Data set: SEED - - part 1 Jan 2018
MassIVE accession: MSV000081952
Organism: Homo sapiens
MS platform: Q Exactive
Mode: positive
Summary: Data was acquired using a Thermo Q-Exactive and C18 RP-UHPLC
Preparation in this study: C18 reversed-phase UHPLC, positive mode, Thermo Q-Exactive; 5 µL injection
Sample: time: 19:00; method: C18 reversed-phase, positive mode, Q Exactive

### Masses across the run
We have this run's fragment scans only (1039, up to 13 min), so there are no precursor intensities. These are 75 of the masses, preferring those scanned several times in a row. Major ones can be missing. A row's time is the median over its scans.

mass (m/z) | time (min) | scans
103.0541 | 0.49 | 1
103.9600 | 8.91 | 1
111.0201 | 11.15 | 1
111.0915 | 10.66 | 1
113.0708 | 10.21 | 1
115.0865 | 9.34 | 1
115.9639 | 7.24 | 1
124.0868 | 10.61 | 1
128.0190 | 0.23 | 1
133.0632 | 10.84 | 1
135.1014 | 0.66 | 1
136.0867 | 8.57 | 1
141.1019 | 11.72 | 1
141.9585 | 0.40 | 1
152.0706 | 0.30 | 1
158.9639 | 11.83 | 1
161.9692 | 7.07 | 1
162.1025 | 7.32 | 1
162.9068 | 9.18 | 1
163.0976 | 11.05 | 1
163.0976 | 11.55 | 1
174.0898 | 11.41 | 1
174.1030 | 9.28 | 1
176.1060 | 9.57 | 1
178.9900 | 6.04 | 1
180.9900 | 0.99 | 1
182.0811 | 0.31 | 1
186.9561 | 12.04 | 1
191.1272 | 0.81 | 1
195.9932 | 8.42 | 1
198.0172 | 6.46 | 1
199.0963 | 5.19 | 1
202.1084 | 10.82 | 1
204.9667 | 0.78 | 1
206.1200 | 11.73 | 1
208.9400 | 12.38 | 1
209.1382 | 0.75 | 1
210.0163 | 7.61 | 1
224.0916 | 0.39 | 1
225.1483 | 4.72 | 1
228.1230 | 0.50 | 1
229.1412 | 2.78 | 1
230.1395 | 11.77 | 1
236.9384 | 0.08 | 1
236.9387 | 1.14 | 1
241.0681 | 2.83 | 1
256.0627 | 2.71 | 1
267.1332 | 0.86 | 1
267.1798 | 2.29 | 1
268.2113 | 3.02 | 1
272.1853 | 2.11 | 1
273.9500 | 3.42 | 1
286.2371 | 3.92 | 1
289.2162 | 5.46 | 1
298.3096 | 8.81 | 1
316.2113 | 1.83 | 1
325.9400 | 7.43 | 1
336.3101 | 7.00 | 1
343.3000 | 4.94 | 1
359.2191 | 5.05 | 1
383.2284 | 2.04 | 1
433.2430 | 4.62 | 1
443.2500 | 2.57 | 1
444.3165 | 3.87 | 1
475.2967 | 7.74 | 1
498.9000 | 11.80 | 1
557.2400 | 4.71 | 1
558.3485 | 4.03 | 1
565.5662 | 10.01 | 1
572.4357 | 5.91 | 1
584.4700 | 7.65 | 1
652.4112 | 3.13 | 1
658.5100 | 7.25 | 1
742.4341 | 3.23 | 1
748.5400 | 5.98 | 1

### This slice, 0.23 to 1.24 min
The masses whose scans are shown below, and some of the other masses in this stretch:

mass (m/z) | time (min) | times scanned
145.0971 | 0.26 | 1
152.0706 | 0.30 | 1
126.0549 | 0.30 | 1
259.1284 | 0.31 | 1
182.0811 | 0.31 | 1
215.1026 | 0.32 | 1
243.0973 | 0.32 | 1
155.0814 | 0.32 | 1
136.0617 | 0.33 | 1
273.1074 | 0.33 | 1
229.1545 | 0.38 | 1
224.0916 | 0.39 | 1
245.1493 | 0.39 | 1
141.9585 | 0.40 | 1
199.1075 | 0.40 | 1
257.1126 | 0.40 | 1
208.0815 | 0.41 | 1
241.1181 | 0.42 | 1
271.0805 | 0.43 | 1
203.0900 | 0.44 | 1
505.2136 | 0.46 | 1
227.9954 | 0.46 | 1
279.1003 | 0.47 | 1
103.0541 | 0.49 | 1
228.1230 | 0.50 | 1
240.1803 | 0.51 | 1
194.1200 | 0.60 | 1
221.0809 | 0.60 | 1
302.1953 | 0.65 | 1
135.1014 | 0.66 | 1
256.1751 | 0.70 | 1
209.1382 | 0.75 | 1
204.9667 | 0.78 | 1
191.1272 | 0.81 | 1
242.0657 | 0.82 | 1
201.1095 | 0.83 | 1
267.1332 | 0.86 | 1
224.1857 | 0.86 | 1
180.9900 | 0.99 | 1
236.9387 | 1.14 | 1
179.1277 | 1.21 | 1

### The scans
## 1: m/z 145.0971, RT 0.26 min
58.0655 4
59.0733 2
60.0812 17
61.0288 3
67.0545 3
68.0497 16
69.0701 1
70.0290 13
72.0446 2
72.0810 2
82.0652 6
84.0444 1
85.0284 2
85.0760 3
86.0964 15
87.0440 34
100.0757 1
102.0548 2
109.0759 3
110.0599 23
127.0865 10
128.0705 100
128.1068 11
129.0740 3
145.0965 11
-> The ion is C6H13N2O2+.
Peak assignments: m/z 60.0812 C3H10N+ (loss of C3H3NO2) | m/z 68.0497 C4H6N+ (loss of C2H7NO2) | m/z 70.0290 C3H4NO+ (loss of C3H9NO) | m/z 82.0652 C5H8N+ (loss of CH5NO2) | m/z 86.0964 C5H12N+ (loss of CHNO2) | m/z 87.0440 C4H7O2+ (loss of C2H6N2) | m/z 110.0599 C6H8NO+ (loss of H2O + NH3) | m/z 127.0865 C6H11N2O+ (loss of H2O) | m/z 128.0705 C6H10NO2+ (loss of NH3) | m/z 145.0965 C6H13N2O2+ precursor

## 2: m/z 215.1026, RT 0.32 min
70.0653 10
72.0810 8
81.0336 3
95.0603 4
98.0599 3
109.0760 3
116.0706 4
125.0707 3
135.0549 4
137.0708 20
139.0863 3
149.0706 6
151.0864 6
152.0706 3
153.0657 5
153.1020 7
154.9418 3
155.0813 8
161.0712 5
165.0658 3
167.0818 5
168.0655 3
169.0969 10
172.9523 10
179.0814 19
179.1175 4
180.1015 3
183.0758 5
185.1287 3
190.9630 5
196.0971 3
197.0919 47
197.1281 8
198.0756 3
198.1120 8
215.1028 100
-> Likely formula C9H14N2O4 ([M+H]+, ion C9H15N2O4+).
Peak assignments: m/z 70.0653 C4H8N+ (loss of C5H7NO4) | m/z 72.0810 C4H10N+ (loss of C5H5NO4) | m/z 81.0336 C5H5O+ (loss of C4H10N2O3) | m/z 95.0603 C5H7N2+ (loss of C4H8O4) | m/z 98.0599 C5H8NO+ (loss of C4H7NO3) | m/z 109.0760 C6H9N2+ (loss of C3H6O4) | m/z 116.0706 C5H10NO2+ (loss of C4H5NO2) | m/z 125.0707 C6H9N2O+ (loss of C3H6O3) | m/z 135.0549 C7H7N2O+ | m/z 137.0708 C7H9N2O+ (loss of C2H6O3) | m/z 139.0863 C7H11N2O+ (loss of C2H4O3) | m/z 149.0706 C8H9N2O+ | m/z 151.0864 C8H11N2O+ (loss of CH2O2 + H2O) | m/z 152.0706 C8H10NO2+ (loss of CH5NO2) | m/z 153.0657 C7H9N2O2+ (loss of C2H6O2) | m/z 153.1020 C8H13N2O+ (loss of CH2O3) | m/z 155.0813 C7H11N2O2+ (loss of C2H4O2) | m/z 161.0712 C9H9N2O+ (loss of 3 H2O) | m/z 165.0658 C8H9N2O2+ | m/z 167.0818 C8H11N2O2+ (loss of CH4O2) | m/z 168.0655 C8H10NO3+ (loss of CH5NO) | m/z 169.0969 C8H13N2O2+ (loss of CH2O2) | m/z 179.0814 C9H11N2O2+ (loss of 2 H2O) | m/z 183.0758 C8H11N2O3+ (loss of CH4O) | m/z 197.0919 C9H13N2O3+ (loss of H2O) | m/z 198.0756 C9H12NO4+ (loss of NH3) | m/z 215.1028 C9H15N2O4+ precursor

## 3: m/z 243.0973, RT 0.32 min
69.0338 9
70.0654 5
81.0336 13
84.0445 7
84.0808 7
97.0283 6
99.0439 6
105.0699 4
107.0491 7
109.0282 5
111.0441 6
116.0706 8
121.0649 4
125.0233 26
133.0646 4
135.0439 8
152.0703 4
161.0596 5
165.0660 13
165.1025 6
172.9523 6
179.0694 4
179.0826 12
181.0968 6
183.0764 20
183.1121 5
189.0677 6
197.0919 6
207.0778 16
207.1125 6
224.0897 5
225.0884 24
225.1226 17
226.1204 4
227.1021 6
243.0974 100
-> Best ion formula, uncertain: C10H15N2O5+.
Peak assignments: m/z 69.0338 C4H5O+ (loss of C6H10N2O4) | m/z 70.0654 C4H8N+ (loss of C6H7NO5) | m/z 81.0336 C5H5O+ (loss of C5H10N2O4) | m/z 84.0445 C4H6NO+ (loss of C6H9NO4) | m/z 84.0808 C5H10N+ (loss of C5H5NO5) | m/z 97.0283 C5H5O2+ (loss of C5H10N2O3) | m/z 99.0439 C5H7O2+ (loss of C5H8N2O3) | m/z 105.0699 C8H9+ (loss of C2H6N2O5) | m/z 107.0491 C7H7O+ (loss of C3H8N2O4) | m/z 109.0282 C6H5O2+ (loss of C4H10N2O3) | m/z 111.0441 C6H7O2+ (loss of C4H8N2O3) | m/z 116.0706 C5H10NO2+ (loss of C5H5NO3) | m/z 121.0649 C8H9O+ (loss of C2H6N2O4) | m/z 125.0233 C6H5O3+ (loss of C4H10N2O2) | m/z 133.0646 C9H9O+ (loss of CH6N2O4) | m/z 135.0439 C8H7O2+ (loss of C2H8N2O3) | m/z 152.0703 C8H10NO2+ (loss of C2H5NO3) | m/z 165.0660 C8H9N2O2+ (loss of C2H6O3) | m/z 165.1025 C9H13N2O+ (loss of CH2O4) | m/z 181.0968 C9H13N2O2+ (loss of CH2O3) | m/z 183.0764 C8H11N2O3+ (loss of C2H4O2) | m/z 197.0919 C9H13N2O3+ (loss of CH2O2) | m/z 243.0974 C10H15N2O5+ precursor

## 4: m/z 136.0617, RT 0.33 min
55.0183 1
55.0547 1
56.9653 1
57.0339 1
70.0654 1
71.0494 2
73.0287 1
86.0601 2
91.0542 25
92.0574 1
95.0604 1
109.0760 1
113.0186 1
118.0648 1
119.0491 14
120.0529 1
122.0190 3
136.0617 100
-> The ion is C5H6N5+.

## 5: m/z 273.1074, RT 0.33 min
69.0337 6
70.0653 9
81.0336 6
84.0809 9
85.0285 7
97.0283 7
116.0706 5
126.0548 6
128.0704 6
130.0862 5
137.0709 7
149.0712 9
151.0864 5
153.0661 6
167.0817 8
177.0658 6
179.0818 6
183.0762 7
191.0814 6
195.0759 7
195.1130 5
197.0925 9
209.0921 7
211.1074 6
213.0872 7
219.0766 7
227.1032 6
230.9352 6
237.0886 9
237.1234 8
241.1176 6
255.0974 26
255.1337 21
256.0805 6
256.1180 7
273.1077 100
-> Likely formula C11H16N2O6 ([M+H]+, ion C11H17N2O6+).
Peak assignments: m/z 69.0337 C4H5O+ | m/z 70.0653 C4H8N+ | m/z 81.0336 C5H5O+ (loss of C6H12N2O5) | m/z 84.0809 C5H10N+ (loss of C6H7NO6) | m/z 85.0285 C4H5O2+ (loss of C7H12N2O4) | m/z 97.0283 C5H5O2+ (loss of C6H12N2O4) | m/z 116.0706 C5H10NO2+ (loss of C6H7NO4) | m/z 126.0548 C6H8NO2+ (loss of C5H9NO4) | m/z 128.0704 C6H10NO2+ (loss of C5H7NO4) | m/z 130.0862 C6H12NO2+ (loss of C5H5NO4) | m/z 137.0709 C7H9N2O+ (loss of C4H8O5) | m/z 149.0712 C8H9N2O+ (loss of C3H8O5) | m/z 151.0864 C8H11N2O+ (loss of C3H6O5) | m/z 153.0661 C7H9N2O2+ (loss of C4H8O4) | m/z 167.0817 C8H11N2O2+ (loss of C3H6O4) | m/z 177.0658 C9H9N2O2+ | m/z 179.0818 C9H11N2O2+ (loss of C2H6O4) | m/z 183.0762 C8H11N2O3+ (loss of C3H6O3) | m/z 191.0814 C10H11N2O2+ | m/z 195.0759 C9H11N2O3+ (loss of C2H6O3) | m/z 195.1130 C10H15N2O2+ (loss of CH2O4) | m/z 197.0925 C9H13N2O3+ (loss of C2H4O3) | m/z 209.0921 C10H13N2O3+ (loss of CH2O2 + H2O) | m/z 211.1074 C10H15N2O3+ (loss of CH2O3) | m/z 213.0872 C9H13N2O4+ (loss of C2H4O2) | m/z 219.0766 C11H11N2O3+ (loss of 3 H2O) | m/z 227.1032 C10H15N2O4+ (loss of CH2O2) | m/z 255.0974 C11H15N2O5+ (loss of H2O) | m/z 256.0805 C11H14NO6+ (loss of NH3) | m/z 273.1077 C11H17N2O6+ precursor
Structure candidates for C11H16N2O6 [M+H]+, most likely first: Cc1cc(=O)[nH]c(C2OC(CO)C(O)C(O)C2O)n1: 7% | Cn1cc(C2OC(CO)C(O)C2O)c(=O)n(C)c1=O: 3% | COC(=O)Cc1cn2c(n1)C(O)C(O)C(O)C2CO: 3% | not listed: 87%

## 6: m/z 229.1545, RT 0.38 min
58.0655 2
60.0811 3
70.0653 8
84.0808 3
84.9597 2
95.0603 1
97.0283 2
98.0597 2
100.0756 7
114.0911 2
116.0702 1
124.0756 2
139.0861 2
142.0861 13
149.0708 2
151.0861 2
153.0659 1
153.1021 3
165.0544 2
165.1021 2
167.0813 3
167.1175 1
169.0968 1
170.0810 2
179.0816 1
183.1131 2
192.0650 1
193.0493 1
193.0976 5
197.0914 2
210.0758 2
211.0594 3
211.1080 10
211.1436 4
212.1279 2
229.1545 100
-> The ion is C11H21N2O3+.
Peak assignments: m/z 58.0655 C3H8N+ (loss of C8H13NO3) | m/z 60.0811 C3H10N+ (loss of C8H11NO3) | m/z 70.0653 C4H8N+ (loss of C7H13NO3) | m/z 84.0808 C5H10N+ (loss of C6H11NO3) | m/z 95.0603 C5H7N2+ (loss of C6H14O3) | m/z 97.0283 C5H5O2+ (loss of C6H16N2O) | m/z 98.0597 C5H8NO+ (loss of C6H13NO2) | m/z 100.0756 C5H10NO+ (loss of C6H11NO2) | m/z 114.0911 C6H12NO+ (loss of C5H9NO2) | m/z 116.0702 C5H10NO2+ (loss of C6H11NO) | m/z 124.0756 C7H10NO+ (loss of C4H11NO2) | m/z 139.0861 C7H11N2O+ (loss of C4H10O2) | m/z 142.0861 C7H12NO2+ (loss of C4H9NO) | m/z 149.0708 C8H9N2O+ | m/z 151.0861 C8H11N2O+ | m/z 153.1021 C8H13N2O+ (loss of C3H8O2) | m/z 165.1021 C9H13N2O+ | m/z 167.0813 C8H11N2O2+ | m/z 167.1175 C9H15N2O+ (loss of C2H6O2) | m/z 169.0968 C8H13N2O2+ (loss of C3H8O) | m/z 170.0810 C8H12NO3+ (loss of C3H9N) | m/z 183.1131 C9H15N2O2+ (loss of C2H6O) | m/z 211.1436 C11H19N2O2+ (loss of H2O) | m/z 212.1279 C11H18NO3+ (loss of NH3) | m/z 229.1545 C11H21N2O3+ precursor

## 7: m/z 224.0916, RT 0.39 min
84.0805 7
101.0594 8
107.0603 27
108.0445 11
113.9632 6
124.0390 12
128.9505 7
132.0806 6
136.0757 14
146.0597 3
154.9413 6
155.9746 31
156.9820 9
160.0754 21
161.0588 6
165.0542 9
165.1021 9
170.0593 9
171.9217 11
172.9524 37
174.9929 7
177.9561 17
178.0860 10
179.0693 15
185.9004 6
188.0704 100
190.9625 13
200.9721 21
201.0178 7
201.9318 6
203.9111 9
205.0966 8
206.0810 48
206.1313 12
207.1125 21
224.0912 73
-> The ion is C11H14NO4+.
Peak assignments: m/z 84.0805 C5H10N+ (loss of C6H4O4) | m/z 101.0594 C5H9O2+ (loss of C6H5NO2) | m/z 108.0445 C6H6NO+ (loss of C5H8O3) | m/z 124.0390 C6H6NO2+ (loss of C5H8O2) | m/z 132.0806 C9H10N+ (loss of C2H4O4) | m/z 136.0757 C8H10NO+ (loss of C3H4O3) | m/z 160.0754 C10H10NO+ (loss of CH2O2 + H2O) | m/z 161.0588 C10H9O2+ (loss of CH5NO2) | m/z 165.0542 C9H9O3+ (loss of C2H5NO) | m/z 170.0593 C11H8NO+ (loss of 3 H2O) | m/z 178.0860 C10H12NO2+ (loss of CH2O2) | m/z 179.0693 C10H11O3+ (loss of CH3NO) | m/z 188.0704 C11H10NO2+ (loss of 2 H2O) | m/z 206.0810 C11H12NO3+ (loss of H2O) | m/z 224.0912 C11H14NO4+ precursor

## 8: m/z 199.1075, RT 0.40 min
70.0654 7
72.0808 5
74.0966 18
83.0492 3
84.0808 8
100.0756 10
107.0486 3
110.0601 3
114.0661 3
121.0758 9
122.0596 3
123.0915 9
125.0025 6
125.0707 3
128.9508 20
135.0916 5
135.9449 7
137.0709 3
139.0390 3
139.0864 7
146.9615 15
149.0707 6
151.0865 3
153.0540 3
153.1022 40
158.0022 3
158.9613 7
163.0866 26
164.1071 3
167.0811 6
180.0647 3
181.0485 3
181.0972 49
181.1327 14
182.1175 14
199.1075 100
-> The ion is C9H15N2O3+.
Peak assignments: m/z 70.0654 C4H8N+ (loss of C5H7NO3) | m/z 72.0808 C4H10N+ (loss of C5H5NO3) | m/z 74.0966 C4H12N+ (loss of C5H3NO3) | m/z 83.0492 C5H7O+ (loss of C4H8N2O2) | m/z 84.0808 C5H10N+ (loss of C4H5NO3) | m/z 100.0756 C5H10NO+ (loss of C4H5NO2) | m/z 107.0486 C7H7O+ (loss of C2H8N2O2) | m/z 110.0601 C6H8NO+ (loss of C3H7NO2) | m/z 121.0758 C7H9N2+ (loss of C2H6O3) | m/z 122.0596 C7H8NO+ (loss of C2H7NO2) | m/z 123.0915 C7H11N2+ (loss of C2H4O3) | m/z 125.0707 C6H9N2O+ (loss of C3H6O2) | m/z 135.0916 C8H11N2+ (loss of CH2O2 + H2O) | m/z 137.0709 C7H9N2O+ (loss of C2H6O2) | m/z 139.0390 C7H7O3+ (loss of C2H8N2) | m/z 139.0864 C7H11N2O+ (loss of C2H4O2) | m/z 149.0707 C8H9N2O+ | m/z 151.0865 C8H11N2O+ (loss of CH4O2) | m/z 153.0540 C8H9O3+ (loss of CH6N2) | m/z 153.1022 C8H13N2O+ (loss of CH2O2) | m/z 163.0866 C9H11N2O+ (loss of 2 H2O) | m/z 167.0811 C8H11N2O2+ (loss of CH4O) | m/z 181.0972 C9H13N2O2+ (loss of H2O) | m/z 199.1075 C9H15N2O3+ precursor

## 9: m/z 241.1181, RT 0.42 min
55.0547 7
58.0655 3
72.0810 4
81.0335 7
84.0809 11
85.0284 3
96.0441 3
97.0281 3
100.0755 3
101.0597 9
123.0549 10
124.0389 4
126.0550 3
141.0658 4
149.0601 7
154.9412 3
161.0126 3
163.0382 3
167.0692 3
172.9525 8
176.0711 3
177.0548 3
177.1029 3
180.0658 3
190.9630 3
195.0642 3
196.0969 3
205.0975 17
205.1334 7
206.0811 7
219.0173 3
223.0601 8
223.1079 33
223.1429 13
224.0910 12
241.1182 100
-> The ion is C11H17N2O4+.
Peak assignments: m/z 55.0547 C4H7+ (loss of C7H10N2O4) | m/z 58.0655 C3H8N+ (loss of C8H9NO4) | m/z 72.0810 C4H10N+ (loss of C7H7NO4) | m/z 81.0335 C5H5O+ (loss of C6H12N2O3) | m/z 84.0809 C5H10N+ (loss of C6H7NO4) | m/z 85.0284 C4H5O2+ (loss of C7H12N2O2) | m/z 96.0441 C5H6NO+ (loss of C6H11NO3) | m/z 97.0281 C5H5O2+ (loss of C6H12N2O2) | m/z 100.0755 C5H10NO+ (loss of C6H7NO3) | m/z 101.0597 C5H9O2+ (loss of C6H8N2O2) | m/z 123.0549 C6H7N2O+ (loss of C5H10O3) | m/z 124.0389 C6H6NO2+ (loss of C5H11NO2) | m/z 126.0550 C6H8NO2+ (loss of C5H9NO2) | m/z 141.0658 C6H9N2O2+ (loss of C5H8O2) | m/z 149.0601 C9H9O2+ (loss of C2H8N2O2) | m/z 163.0382 C9H7O3+ | m/z 176.0711 C10H10NO2+ | m/z 177.0548 C10H9O3+ | m/z 177.1029 C10H13N2O+ (loss of CH2O2 + H2O) | m/z 180.0658 C9H10NO3+ (loss of C2H7NO) | m/z 195.0642 C10H11O4+ (loss of CH6N2) | m/z 196.0969 C10H14NO3+ (loss of CH3NO) | m/z 205.0975 C11H13N2O2+ (loss of 2 H2O) | m/z 206.0811 C11H12NO3+ (loss of H2O + NH3) | m/z 223.1079 C11H15N2O3+ (loss of H2O) | m/z 224.0910 C11H14NO4+ (loss of NH3) | m/z 241.1182 C11H17N2O4+ precursor

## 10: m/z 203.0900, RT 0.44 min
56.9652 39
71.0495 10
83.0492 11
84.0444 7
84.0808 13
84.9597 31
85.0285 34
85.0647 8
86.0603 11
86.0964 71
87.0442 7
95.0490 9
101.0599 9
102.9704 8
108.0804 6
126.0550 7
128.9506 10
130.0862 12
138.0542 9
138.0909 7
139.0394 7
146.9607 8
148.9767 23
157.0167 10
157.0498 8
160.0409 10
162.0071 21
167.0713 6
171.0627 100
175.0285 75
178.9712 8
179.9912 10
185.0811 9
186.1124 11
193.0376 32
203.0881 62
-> Small ions: 130.0862 C6H12NO2+, 126.0550 C6H8NO2+, 108.0804 C7H10N+, 101.0599 C5H9O2+, 87.0442 C4H7O2+, 86.0603 C4H8NO+, 85.0285 C4H5O2+, 84.0808 C5H10N+, 84.0444 C4H6NO+, 83.0492 C5H7O+, 71.0495 C4H7O+.

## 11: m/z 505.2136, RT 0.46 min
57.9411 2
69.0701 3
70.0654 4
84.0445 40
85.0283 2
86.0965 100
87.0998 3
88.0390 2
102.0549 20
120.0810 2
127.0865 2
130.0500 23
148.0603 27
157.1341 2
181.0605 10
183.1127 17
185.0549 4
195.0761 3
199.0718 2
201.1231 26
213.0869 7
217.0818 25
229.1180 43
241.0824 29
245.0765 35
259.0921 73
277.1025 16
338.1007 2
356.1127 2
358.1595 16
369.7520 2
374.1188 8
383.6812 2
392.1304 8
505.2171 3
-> Likely formula C20H32N4O11 ([M+H]+, ion C20H33N4O11+).
Peak assignments: m/z 84.0445 C4H6NO+ | m/z 86.0965 C5H12N+ | m/z 102.0549 C4H8NO2+ | m/z 130.0500 C5H8NO3+ | m/z 148.0603 C5H10NO4+ | m/z 181.0605 C8H9N2O3+ | m/z 183.1127 C9H15N2O2+ | m/z 201.1231 C9H17N2O3+ | m/z 213.0869 C9H13N2O4+ | m/z 217.0818 C8H13N2O5+ | m/z 229.1180 C10H17N2O4+ | m/z 241.0824 C10H13N2O5+ | m/z 245.0765 C9H13N2O6+ | m/z 259.0921 C10H15N2O6+ | m/z 277.1025 C10H17N2O7+ | m/z 358.1595 C15H24N3O7+ (loss of C5H9NO4) | m/z 374.1188 C14H20N3O9+ (loss of C6H13NO2) | m/z 392.1304 C14H22N3O10+ (loss of C6H11NO) | m/z 505.2171 C20H33N4O11+ precursor
Structure candidates for C20H32N4O11 [M+H]+, most likely first: CCC(C)C(N)C(=O)NC(CC(=O)O)C(=O)NC(CCC(=O)O)C(=O)NC(CCC(=O)O)C(=O)O (in silico): 15% | not listed: 85%

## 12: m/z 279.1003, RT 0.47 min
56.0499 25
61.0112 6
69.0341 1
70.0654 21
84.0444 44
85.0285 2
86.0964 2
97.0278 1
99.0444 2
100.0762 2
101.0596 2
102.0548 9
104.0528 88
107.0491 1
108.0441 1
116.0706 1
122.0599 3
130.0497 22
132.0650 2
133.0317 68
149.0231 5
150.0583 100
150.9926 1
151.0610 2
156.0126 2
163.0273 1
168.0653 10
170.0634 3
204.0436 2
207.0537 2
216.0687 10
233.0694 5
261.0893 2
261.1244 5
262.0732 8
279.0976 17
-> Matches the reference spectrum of gamma-Glutamylmethionine. Formula C10H18N2O5S, ion [M+H]+, structure CSCCC(NC(=O)CCC(N)C(=O)O)C(=O)O.
Peak assignments: m/z 56.0499 C3H6N+ | m/z 61.0112 C2H5S+ | m/z 84.0444 C4H6NO+ (loss of C6H13NO4S) | m/z 85.0285 C4H5O2+ (loss of C6H14N2O3S) | m/z 102.0548 C4H8NO2+ (piece *CCC(N)C(=O)O) | m/z 104.0528 C4H10NS+ (loss of C6H9NO5) | m/z 122.0599 C7H8NO+ | m/z 130.0497 C5H8NO3+ (piece *C(=O)CCC(N)C(=O)O) | m/z 133.0317 C5H9O2S+ (piece *C(CCSC)C(=O)O) | m/z 150.0583 C5H12NO2S+ (piece *NC(CCSC)C(=O)O) | m/z 168.0653 C8H10NO3+ | m/z 170.0634 C8H12NOS+ (loss of C2H7NO4) | m/z 216.0687 C9H14NO3S+ (loss of CH5NO2) | m/z 261.0893 C10H17N2O4S+ (loss of H2O) | m/z 262.0732 C10H16NO5S+ (loss of NH3) | m/z 279.0976 C10H19N2O5S+ precursor

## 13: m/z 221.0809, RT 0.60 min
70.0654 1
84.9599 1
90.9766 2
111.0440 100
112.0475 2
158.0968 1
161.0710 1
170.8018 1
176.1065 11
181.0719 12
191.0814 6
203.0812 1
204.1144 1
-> Best ion formula, uncertain: C12H13O4+. May be an in-source fragment.
Peak assignments: m/z 111.0440 C6H7O2+ (loss of C6H6O2)

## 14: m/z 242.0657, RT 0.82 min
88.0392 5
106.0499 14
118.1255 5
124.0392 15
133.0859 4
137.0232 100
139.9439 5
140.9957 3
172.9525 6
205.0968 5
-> Tentatively N-(2,3-Dihydroxybenzoyl)-serine, O=C(NC(CO)C(=O)O)c1cccc(O)c1O (C10H11NO6, [M+H]+). Likely class: Carboxylic acids and derivatives.
Peak assignments: m/z 88.0392 C3H6NO2+ (loss of C7H6O4) | m/z 106.0499 C3H8NO3+ (loss of C7H4O3) | m/z 124.0392 C6H6NO2+ (loss of C4H6O4) | m/z 137.0232 C7H5O3+ (loss of C3H7NO3)
Structure candidates for C10H11NO6 [M+H]+, most likely first: N-(2,3-Dihydroxybenzoyl)-serine, O=C(NC(CO)C(=O)O)c1cccc(O)c1O: 51% | 2-[(2,4-dihydroxybenzoyl)amino]-3-hydroxypropanoic acid, O=C(NC(CO)C(=O)O)c1ccc(O)cc1O: 14% | 2-[(2,6-dihydroxybenzoyl)amino]-3-hydroxypropanoic acid, O=C(NC(CO)C(=O)O)c1c(O)cccc1O: 7% | not listed: 28%

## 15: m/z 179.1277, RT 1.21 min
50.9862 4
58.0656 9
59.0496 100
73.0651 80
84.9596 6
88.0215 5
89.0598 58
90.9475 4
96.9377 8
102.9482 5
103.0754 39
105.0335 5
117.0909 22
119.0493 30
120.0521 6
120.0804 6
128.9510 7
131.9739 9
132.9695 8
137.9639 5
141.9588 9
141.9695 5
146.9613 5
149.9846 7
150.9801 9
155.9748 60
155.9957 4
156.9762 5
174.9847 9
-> Likely formula C8H18O4 ([M+H]+, ion C8H19O4+). Likely class: Organooxygen compounds.
Peak assignments: m/z 59.0496 C3H7O+ (loss of C5H12O3) | m/z 73.0651 C4H9O+ (loss of C4H10O3) | m/z 89.0598 C4H9O2+ (loss of C4H10O2) | m/z 103.0754 C5H11O2+ (loss of C3H8O2) | m/z 117.0909 C6H13O2+ (loss of C2H6O2)

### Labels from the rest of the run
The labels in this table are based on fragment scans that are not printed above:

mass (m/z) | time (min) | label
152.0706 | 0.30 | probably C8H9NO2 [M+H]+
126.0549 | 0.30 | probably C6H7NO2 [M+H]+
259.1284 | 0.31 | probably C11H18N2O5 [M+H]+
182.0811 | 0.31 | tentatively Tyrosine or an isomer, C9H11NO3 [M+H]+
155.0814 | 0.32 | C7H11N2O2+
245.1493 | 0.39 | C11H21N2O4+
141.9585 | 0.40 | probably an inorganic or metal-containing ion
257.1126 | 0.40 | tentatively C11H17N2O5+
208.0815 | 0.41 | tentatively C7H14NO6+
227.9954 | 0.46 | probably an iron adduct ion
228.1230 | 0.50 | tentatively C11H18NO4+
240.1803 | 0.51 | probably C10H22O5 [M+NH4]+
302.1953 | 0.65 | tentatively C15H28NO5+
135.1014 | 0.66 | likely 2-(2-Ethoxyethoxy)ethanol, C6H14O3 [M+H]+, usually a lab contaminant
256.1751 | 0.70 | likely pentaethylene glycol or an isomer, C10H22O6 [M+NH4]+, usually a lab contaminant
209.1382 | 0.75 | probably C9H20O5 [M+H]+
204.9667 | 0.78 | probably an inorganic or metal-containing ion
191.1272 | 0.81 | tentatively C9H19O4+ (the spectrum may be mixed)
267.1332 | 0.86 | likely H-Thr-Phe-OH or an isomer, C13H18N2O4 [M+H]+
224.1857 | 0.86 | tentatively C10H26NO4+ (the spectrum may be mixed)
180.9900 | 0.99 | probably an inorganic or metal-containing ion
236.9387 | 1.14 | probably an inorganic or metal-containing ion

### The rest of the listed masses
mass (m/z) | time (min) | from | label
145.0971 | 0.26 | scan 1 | C6H13N2O2+
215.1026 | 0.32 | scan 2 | probably C9H14N2O4 [M+H]+
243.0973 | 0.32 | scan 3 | tentatively C10H15N2O5+
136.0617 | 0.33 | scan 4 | probably C5H6N5+
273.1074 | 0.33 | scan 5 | probably C11H16N2O6 [M+H]+
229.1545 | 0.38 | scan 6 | C11H21N2O3+
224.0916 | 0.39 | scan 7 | C11H14NO4+
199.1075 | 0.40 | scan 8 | C9H15N2O3+
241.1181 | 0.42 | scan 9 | C11H17N2O4+
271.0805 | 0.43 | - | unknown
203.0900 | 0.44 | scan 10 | unknown
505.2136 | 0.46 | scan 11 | probably C20H32N4O11 [M+H]+
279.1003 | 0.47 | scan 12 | putatively gamma-Glutamylmethionine, C10H18N2O5S [M+H]+
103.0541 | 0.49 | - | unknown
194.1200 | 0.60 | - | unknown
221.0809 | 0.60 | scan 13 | tentatively C12H13O4+
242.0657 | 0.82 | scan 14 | tentatively N-(2,3-Dihydroxybenzoyl)-serine, C10H11NO6 [M+H]+
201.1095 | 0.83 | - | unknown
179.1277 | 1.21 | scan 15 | probably C8H18O4 [M+H]+